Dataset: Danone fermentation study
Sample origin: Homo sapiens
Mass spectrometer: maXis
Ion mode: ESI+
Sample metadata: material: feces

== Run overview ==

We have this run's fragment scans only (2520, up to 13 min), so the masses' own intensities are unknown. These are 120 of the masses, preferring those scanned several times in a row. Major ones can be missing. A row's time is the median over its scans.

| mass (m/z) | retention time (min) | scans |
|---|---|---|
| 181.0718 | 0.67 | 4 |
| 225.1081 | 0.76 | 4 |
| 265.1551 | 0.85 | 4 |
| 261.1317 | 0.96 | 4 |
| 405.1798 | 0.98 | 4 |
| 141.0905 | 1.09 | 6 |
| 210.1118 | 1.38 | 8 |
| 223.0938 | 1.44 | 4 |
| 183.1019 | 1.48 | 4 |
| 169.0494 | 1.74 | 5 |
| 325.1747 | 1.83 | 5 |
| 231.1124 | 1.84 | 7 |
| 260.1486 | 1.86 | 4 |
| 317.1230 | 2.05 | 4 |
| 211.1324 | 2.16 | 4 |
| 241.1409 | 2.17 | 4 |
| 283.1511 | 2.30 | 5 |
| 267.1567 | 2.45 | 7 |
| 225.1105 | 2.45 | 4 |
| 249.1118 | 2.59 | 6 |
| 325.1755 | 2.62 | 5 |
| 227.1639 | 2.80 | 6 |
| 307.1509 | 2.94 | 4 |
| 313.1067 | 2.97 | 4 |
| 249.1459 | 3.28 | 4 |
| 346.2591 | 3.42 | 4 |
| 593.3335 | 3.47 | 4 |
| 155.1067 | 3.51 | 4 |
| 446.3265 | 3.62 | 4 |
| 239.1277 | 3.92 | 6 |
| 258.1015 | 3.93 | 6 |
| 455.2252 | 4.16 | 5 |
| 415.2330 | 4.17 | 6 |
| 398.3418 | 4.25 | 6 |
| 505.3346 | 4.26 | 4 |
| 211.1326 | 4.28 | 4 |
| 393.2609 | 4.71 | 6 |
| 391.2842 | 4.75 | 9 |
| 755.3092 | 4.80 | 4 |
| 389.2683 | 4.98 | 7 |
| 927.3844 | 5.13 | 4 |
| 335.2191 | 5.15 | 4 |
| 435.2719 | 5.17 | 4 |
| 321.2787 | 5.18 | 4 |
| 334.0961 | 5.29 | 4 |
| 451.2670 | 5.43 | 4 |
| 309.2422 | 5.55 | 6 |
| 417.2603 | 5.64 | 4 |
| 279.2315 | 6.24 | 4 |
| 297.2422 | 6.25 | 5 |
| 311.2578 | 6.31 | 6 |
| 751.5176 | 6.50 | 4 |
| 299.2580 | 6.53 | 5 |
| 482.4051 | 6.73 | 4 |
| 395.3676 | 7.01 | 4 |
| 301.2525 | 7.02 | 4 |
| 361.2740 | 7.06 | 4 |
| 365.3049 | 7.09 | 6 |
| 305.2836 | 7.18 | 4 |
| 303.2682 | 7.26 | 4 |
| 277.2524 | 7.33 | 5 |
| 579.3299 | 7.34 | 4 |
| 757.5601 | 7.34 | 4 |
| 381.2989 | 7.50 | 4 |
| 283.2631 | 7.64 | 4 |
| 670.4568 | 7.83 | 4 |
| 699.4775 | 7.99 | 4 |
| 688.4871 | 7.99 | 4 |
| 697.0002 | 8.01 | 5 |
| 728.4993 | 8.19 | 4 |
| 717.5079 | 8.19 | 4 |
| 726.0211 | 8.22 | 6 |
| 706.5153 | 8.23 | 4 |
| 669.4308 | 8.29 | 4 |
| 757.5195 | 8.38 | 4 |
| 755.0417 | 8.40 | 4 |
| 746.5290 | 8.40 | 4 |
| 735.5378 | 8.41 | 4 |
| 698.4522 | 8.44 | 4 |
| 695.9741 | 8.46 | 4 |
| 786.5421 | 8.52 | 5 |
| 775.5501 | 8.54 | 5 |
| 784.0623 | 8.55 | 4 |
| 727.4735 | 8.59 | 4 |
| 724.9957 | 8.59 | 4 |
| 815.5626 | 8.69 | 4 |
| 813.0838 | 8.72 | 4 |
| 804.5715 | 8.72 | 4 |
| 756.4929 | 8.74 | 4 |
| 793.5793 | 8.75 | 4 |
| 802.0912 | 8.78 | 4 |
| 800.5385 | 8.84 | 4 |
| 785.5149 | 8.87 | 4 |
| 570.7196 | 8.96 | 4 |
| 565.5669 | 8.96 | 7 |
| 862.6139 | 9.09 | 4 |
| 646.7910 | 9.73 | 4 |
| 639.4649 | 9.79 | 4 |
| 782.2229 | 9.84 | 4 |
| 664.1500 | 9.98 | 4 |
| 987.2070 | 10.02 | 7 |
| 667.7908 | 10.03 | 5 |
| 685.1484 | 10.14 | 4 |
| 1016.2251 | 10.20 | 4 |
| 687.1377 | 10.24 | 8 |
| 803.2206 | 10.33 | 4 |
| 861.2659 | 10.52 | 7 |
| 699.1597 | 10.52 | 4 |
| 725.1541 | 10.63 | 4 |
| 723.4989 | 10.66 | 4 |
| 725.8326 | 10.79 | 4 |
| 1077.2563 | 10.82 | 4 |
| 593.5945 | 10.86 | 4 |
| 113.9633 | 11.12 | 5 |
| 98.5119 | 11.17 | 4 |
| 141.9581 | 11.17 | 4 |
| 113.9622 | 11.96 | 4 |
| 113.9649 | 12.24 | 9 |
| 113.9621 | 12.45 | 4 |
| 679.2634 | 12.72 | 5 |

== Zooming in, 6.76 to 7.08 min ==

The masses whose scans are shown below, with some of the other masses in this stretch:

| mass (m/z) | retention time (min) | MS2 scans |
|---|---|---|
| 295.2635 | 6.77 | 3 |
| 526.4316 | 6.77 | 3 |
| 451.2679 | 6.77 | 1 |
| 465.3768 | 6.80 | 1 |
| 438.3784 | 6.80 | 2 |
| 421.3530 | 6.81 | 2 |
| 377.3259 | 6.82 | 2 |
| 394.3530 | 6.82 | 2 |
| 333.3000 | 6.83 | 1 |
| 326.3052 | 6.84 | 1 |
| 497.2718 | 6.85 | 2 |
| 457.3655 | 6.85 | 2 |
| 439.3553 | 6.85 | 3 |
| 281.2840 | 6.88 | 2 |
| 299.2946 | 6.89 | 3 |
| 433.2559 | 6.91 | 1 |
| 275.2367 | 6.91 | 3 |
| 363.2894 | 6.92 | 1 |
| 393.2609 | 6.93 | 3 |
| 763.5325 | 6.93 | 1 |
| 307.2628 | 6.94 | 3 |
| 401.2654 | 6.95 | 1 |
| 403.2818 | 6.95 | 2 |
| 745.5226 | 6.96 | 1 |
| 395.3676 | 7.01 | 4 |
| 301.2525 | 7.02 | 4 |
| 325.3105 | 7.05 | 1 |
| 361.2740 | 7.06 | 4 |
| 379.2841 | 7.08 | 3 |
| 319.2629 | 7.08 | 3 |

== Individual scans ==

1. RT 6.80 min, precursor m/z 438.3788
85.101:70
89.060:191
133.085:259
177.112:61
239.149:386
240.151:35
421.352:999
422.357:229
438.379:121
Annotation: C23H52NO6+; most likely C23H48O6 as [M+NH4]+. No structure assigned. (p = 0.97).
Structure candidates for C23H48O6 [M+NH4]+, most likely first:
- 2-[2-[2-[2-(2-tridecoxyethoxy)ethoxy]ethoxy]ethoxy]ethanol, CCCCCCCCCCCCCOCCOCCOCCOCCOCCO 0.37
- CCCCCCCCCCC(C)COCCOCCOCCOCCOCCO (in silico) 0.03
- not listed 0.60

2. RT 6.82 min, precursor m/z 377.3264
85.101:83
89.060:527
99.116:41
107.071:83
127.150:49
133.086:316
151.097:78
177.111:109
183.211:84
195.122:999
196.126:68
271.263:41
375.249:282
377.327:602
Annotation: C21H45O5+; most likely C21H44O5 as [M+H]+. No structure assigned. (p = 0.97).
Structure candidates for C21H44O5 [M+H]+, most likely first:
- 2-[2-[2-(2-tridecoxyethoxy)ethoxy]ethoxy]ethanol, CCCCCCCCCCCCCOCCOCCOCCOCCO 0.43
- 2-[2-[2-[2-(11-methyldodecoxy)ethoxy]ethoxy]ethoxy]ethanol, CC(C)CCCCCCCCCCOCCOCCOCCOCCO 0.05
- not listed 0.52

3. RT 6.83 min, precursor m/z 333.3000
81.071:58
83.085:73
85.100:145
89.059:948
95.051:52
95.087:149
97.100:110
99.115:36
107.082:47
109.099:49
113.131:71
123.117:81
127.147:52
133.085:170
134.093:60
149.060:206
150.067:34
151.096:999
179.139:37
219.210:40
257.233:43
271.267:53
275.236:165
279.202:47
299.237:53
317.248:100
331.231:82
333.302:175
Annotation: C19H41O4+; most likely C19H40O4 as [M+H]+. No structure assigned. This scan alone may not settle the call. (p = 0.93).
Structure candidates for C19H40O4 [M+H]+, most likely first:
- 2-[2-(2-tridecoxyethoxy)ethoxy]ethanol, CCCCCCCCCCCCCOCCOCCOCCO 0.46
- 2-[2-[2-(11-methyldodecoxy)ethoxy]ethoxy]ethanol, CC(C)CCCCCCCCCCOCCOCCOCCO 0.04
- not listed 0.50

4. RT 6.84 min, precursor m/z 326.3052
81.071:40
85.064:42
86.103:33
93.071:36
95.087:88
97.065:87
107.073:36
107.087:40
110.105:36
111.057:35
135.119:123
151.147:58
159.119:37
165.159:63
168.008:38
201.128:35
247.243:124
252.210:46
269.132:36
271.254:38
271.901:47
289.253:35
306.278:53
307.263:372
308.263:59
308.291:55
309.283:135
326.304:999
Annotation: Ion formula C20H40NO2+; adduct and structure open.

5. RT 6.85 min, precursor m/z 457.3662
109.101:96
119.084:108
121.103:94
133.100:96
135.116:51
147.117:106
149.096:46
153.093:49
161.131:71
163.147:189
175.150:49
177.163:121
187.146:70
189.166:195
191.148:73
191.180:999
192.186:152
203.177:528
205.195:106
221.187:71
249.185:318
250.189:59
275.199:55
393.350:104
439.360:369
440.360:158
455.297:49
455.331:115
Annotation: Ion formula C30H49O3+; adduct and structure open. This ion alone may not settle the call. (p = 0.90)

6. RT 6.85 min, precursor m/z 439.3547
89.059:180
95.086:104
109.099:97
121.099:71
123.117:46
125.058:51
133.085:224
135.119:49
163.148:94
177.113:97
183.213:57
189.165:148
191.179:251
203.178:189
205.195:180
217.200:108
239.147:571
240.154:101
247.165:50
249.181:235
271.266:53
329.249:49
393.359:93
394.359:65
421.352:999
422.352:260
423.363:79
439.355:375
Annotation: Ion formula C30H47O2+; adduct and structure open. This scan alone may not settle the call. Much of the strong signal is not assigned to this ion.

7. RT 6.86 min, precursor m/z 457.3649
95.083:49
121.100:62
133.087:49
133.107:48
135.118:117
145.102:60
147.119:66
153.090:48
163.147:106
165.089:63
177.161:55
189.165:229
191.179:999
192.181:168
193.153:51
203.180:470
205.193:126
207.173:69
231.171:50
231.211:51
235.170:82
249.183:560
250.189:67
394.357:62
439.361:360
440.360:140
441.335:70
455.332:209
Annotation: Tentative composition C30H49O3+. This ion alone may not settle the call. (p = 0.74)

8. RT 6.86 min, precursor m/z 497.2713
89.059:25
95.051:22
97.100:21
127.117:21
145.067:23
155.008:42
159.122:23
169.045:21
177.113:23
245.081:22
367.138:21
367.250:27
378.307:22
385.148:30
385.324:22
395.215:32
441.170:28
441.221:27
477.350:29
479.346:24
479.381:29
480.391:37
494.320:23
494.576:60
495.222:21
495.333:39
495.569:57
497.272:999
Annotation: Tentative composition C28H42NaO4S+. This scan alone may not settle the call.

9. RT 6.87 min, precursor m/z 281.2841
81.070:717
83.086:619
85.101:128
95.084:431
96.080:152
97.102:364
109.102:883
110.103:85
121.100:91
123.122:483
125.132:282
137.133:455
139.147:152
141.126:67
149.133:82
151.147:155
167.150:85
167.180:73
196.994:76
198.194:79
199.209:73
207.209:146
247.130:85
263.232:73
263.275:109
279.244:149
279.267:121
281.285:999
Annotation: Tentatively the lipid FOH 19:2 (C19H36O, [M+H]+). This scan alone may not settle the call. (p = 0.69)

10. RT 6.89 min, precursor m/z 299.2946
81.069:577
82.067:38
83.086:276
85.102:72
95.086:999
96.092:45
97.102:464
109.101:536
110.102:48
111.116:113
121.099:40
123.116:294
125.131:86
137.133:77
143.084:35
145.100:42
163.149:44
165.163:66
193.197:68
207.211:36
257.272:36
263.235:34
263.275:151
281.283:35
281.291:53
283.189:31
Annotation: Fragment formulas: 123.116 C9H15+, 109.101 C8H13+, 97.102 C7H13+, 95.086 C7H11+, 83.086 C6H11+, 81.069 C6H9+. Ion formula C19H39O2+; adduct and structure open. (p = 1.00)

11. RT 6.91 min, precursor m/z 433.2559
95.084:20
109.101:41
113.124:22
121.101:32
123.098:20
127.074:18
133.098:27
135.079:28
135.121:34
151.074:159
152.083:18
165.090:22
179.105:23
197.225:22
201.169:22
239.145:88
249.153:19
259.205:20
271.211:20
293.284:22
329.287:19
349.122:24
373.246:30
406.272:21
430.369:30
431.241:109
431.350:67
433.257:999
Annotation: Tentative composition C23H38NaO6+.

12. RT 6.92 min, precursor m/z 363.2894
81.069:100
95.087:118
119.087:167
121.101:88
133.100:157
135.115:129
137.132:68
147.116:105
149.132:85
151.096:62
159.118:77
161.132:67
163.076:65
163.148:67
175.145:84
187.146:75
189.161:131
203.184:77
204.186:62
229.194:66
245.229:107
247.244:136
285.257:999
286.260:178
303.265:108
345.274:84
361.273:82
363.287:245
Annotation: Tentative composition C23H39O3+. This scan alone may not settle the call.

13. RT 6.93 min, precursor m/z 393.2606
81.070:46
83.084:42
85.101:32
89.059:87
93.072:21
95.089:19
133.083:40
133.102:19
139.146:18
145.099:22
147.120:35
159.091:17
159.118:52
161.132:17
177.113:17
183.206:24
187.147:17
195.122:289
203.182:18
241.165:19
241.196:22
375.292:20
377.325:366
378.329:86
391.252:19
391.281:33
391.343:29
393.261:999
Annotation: Tentative composition C21H38NaO5+. This ion alone may not settle the call.

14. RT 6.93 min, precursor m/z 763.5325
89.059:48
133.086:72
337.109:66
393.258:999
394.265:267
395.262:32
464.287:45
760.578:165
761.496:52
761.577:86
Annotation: Tentative composition C42H76NaO10+. This ion alone may not settle the call. (p = 0.74)

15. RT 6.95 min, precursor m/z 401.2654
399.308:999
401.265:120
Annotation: Tentative composition C23H38NaO4+. This ion alone may not settle the call. Much of the strong signal is not assigned to this ion.

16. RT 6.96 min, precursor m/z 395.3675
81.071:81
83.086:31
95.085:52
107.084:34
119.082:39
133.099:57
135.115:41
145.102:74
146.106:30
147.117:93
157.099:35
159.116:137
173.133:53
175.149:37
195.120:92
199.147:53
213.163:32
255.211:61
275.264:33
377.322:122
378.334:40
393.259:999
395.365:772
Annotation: Tentative composition C29H47+. This scan alone may not settle the call.

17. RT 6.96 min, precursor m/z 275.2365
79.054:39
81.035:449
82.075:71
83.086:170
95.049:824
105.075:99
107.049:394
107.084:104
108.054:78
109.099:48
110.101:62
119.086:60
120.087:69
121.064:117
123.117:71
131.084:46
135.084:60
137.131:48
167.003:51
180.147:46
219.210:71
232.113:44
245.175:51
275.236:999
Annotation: Ion formula C19H31O+; adduct and structure open. (p = 0.99)

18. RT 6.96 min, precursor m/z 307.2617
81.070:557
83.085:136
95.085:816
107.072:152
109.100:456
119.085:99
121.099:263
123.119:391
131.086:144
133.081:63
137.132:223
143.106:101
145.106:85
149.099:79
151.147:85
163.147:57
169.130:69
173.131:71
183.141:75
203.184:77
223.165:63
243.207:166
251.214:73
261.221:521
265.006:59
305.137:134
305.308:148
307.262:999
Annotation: Fragments: 95.085 C7H11+, 81.070 C6H9+. Tentatively the lipid FA 18:3 ethyl ester (C20H34O2, [M+H]+). (p = 0.58)

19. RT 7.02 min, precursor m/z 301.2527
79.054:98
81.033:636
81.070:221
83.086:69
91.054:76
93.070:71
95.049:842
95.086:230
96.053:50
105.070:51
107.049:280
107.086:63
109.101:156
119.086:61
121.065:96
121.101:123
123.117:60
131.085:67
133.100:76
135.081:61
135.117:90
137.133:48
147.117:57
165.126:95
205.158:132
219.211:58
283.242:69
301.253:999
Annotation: Ion formula C21H33O+; adduct and structure open. (p = 0.99)

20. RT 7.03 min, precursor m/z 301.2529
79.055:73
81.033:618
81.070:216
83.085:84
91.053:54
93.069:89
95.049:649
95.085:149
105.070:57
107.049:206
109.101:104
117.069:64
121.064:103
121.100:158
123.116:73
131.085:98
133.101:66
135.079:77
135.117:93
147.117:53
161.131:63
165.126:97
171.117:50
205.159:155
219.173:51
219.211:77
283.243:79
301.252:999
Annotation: Peaks explained: 107.049 C7H7O+, 95.049 C6H7O+, 81.070 C6H9+, 81.033 C5H5O+. Ion formula C21H33O+; adduct and structure open. (p = 0.99)

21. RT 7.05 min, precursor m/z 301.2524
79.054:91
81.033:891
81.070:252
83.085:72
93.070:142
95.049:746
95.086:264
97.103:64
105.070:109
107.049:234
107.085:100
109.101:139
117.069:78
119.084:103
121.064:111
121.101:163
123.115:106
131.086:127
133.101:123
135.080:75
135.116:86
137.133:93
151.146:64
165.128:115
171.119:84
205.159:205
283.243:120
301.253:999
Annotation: Ion formula C21H33O+; adduct and structure open. (p = 0.99)

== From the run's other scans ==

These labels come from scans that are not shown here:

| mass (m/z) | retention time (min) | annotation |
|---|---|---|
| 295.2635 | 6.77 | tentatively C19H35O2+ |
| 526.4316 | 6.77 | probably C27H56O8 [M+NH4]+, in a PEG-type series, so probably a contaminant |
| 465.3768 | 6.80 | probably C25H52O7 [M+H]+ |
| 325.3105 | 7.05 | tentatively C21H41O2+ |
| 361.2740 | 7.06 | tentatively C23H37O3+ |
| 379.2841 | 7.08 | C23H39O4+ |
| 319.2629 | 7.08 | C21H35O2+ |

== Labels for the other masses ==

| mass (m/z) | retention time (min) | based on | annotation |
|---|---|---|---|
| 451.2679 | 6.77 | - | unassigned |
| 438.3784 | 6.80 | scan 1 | probably C23H48O6 [M+NH4]+, in a PEG-type series, so probably a contaminant |
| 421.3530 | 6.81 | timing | probably [M+H]+ of the molecule that gives 438.3784 (C23H48O6), in a PEG-type series, so probably a contaminant |
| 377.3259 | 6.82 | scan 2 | probably C21H44O5 [M+H]+ |
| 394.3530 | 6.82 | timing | probably [M+NH4]+ of the molecule that gives 377.3259 (C21H44O5) |
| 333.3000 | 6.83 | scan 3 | probably C19H40O4 [M+H]+ |
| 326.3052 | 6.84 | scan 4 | probably C20H40NO2+ |
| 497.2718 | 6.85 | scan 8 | tentatively C28H42NaO4S+ |
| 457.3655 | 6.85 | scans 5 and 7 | probably C30H49O3+ |
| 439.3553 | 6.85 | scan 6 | probably C30H47O2+ (the spectrum may be mixed) |
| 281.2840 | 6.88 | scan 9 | tentatively FOH 19:2, C19H36O [M+H]+ |
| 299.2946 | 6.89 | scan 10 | C19H39O2+ |
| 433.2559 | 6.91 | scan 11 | tentatively C23H38NaO6+ |
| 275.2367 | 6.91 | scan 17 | C19H31O+ |
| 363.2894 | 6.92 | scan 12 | tentatively C23H39O3+ |
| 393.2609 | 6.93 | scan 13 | tentatively C21H38NaO5+ |
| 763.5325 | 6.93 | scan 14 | tentatively C42H76NaO10+ |
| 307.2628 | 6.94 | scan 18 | tentatively FA 18:3 ethyl ester, C20H34O2 [M+H]+ |
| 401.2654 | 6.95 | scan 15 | tentatively C23H38NaO4+ (the spectrum may be mixed) |
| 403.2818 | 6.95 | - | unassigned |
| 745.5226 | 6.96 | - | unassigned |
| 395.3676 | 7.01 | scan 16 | tentatively C29H47+ |
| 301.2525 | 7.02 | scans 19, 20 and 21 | C21H33O+ |

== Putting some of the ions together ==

- At 6.80 min, 2 masses probably come from one molecule, C23H48O6, in a PEG-type series, so probably a contaminant: 438.3784 [M+NH4]+ and 421.3530 [M+H]+.
- At 6.82 min, 2 masses probably come from one molecule, C21H44O5: 377.3259 [M+H]+ and 394.3530 [M+NH4]+.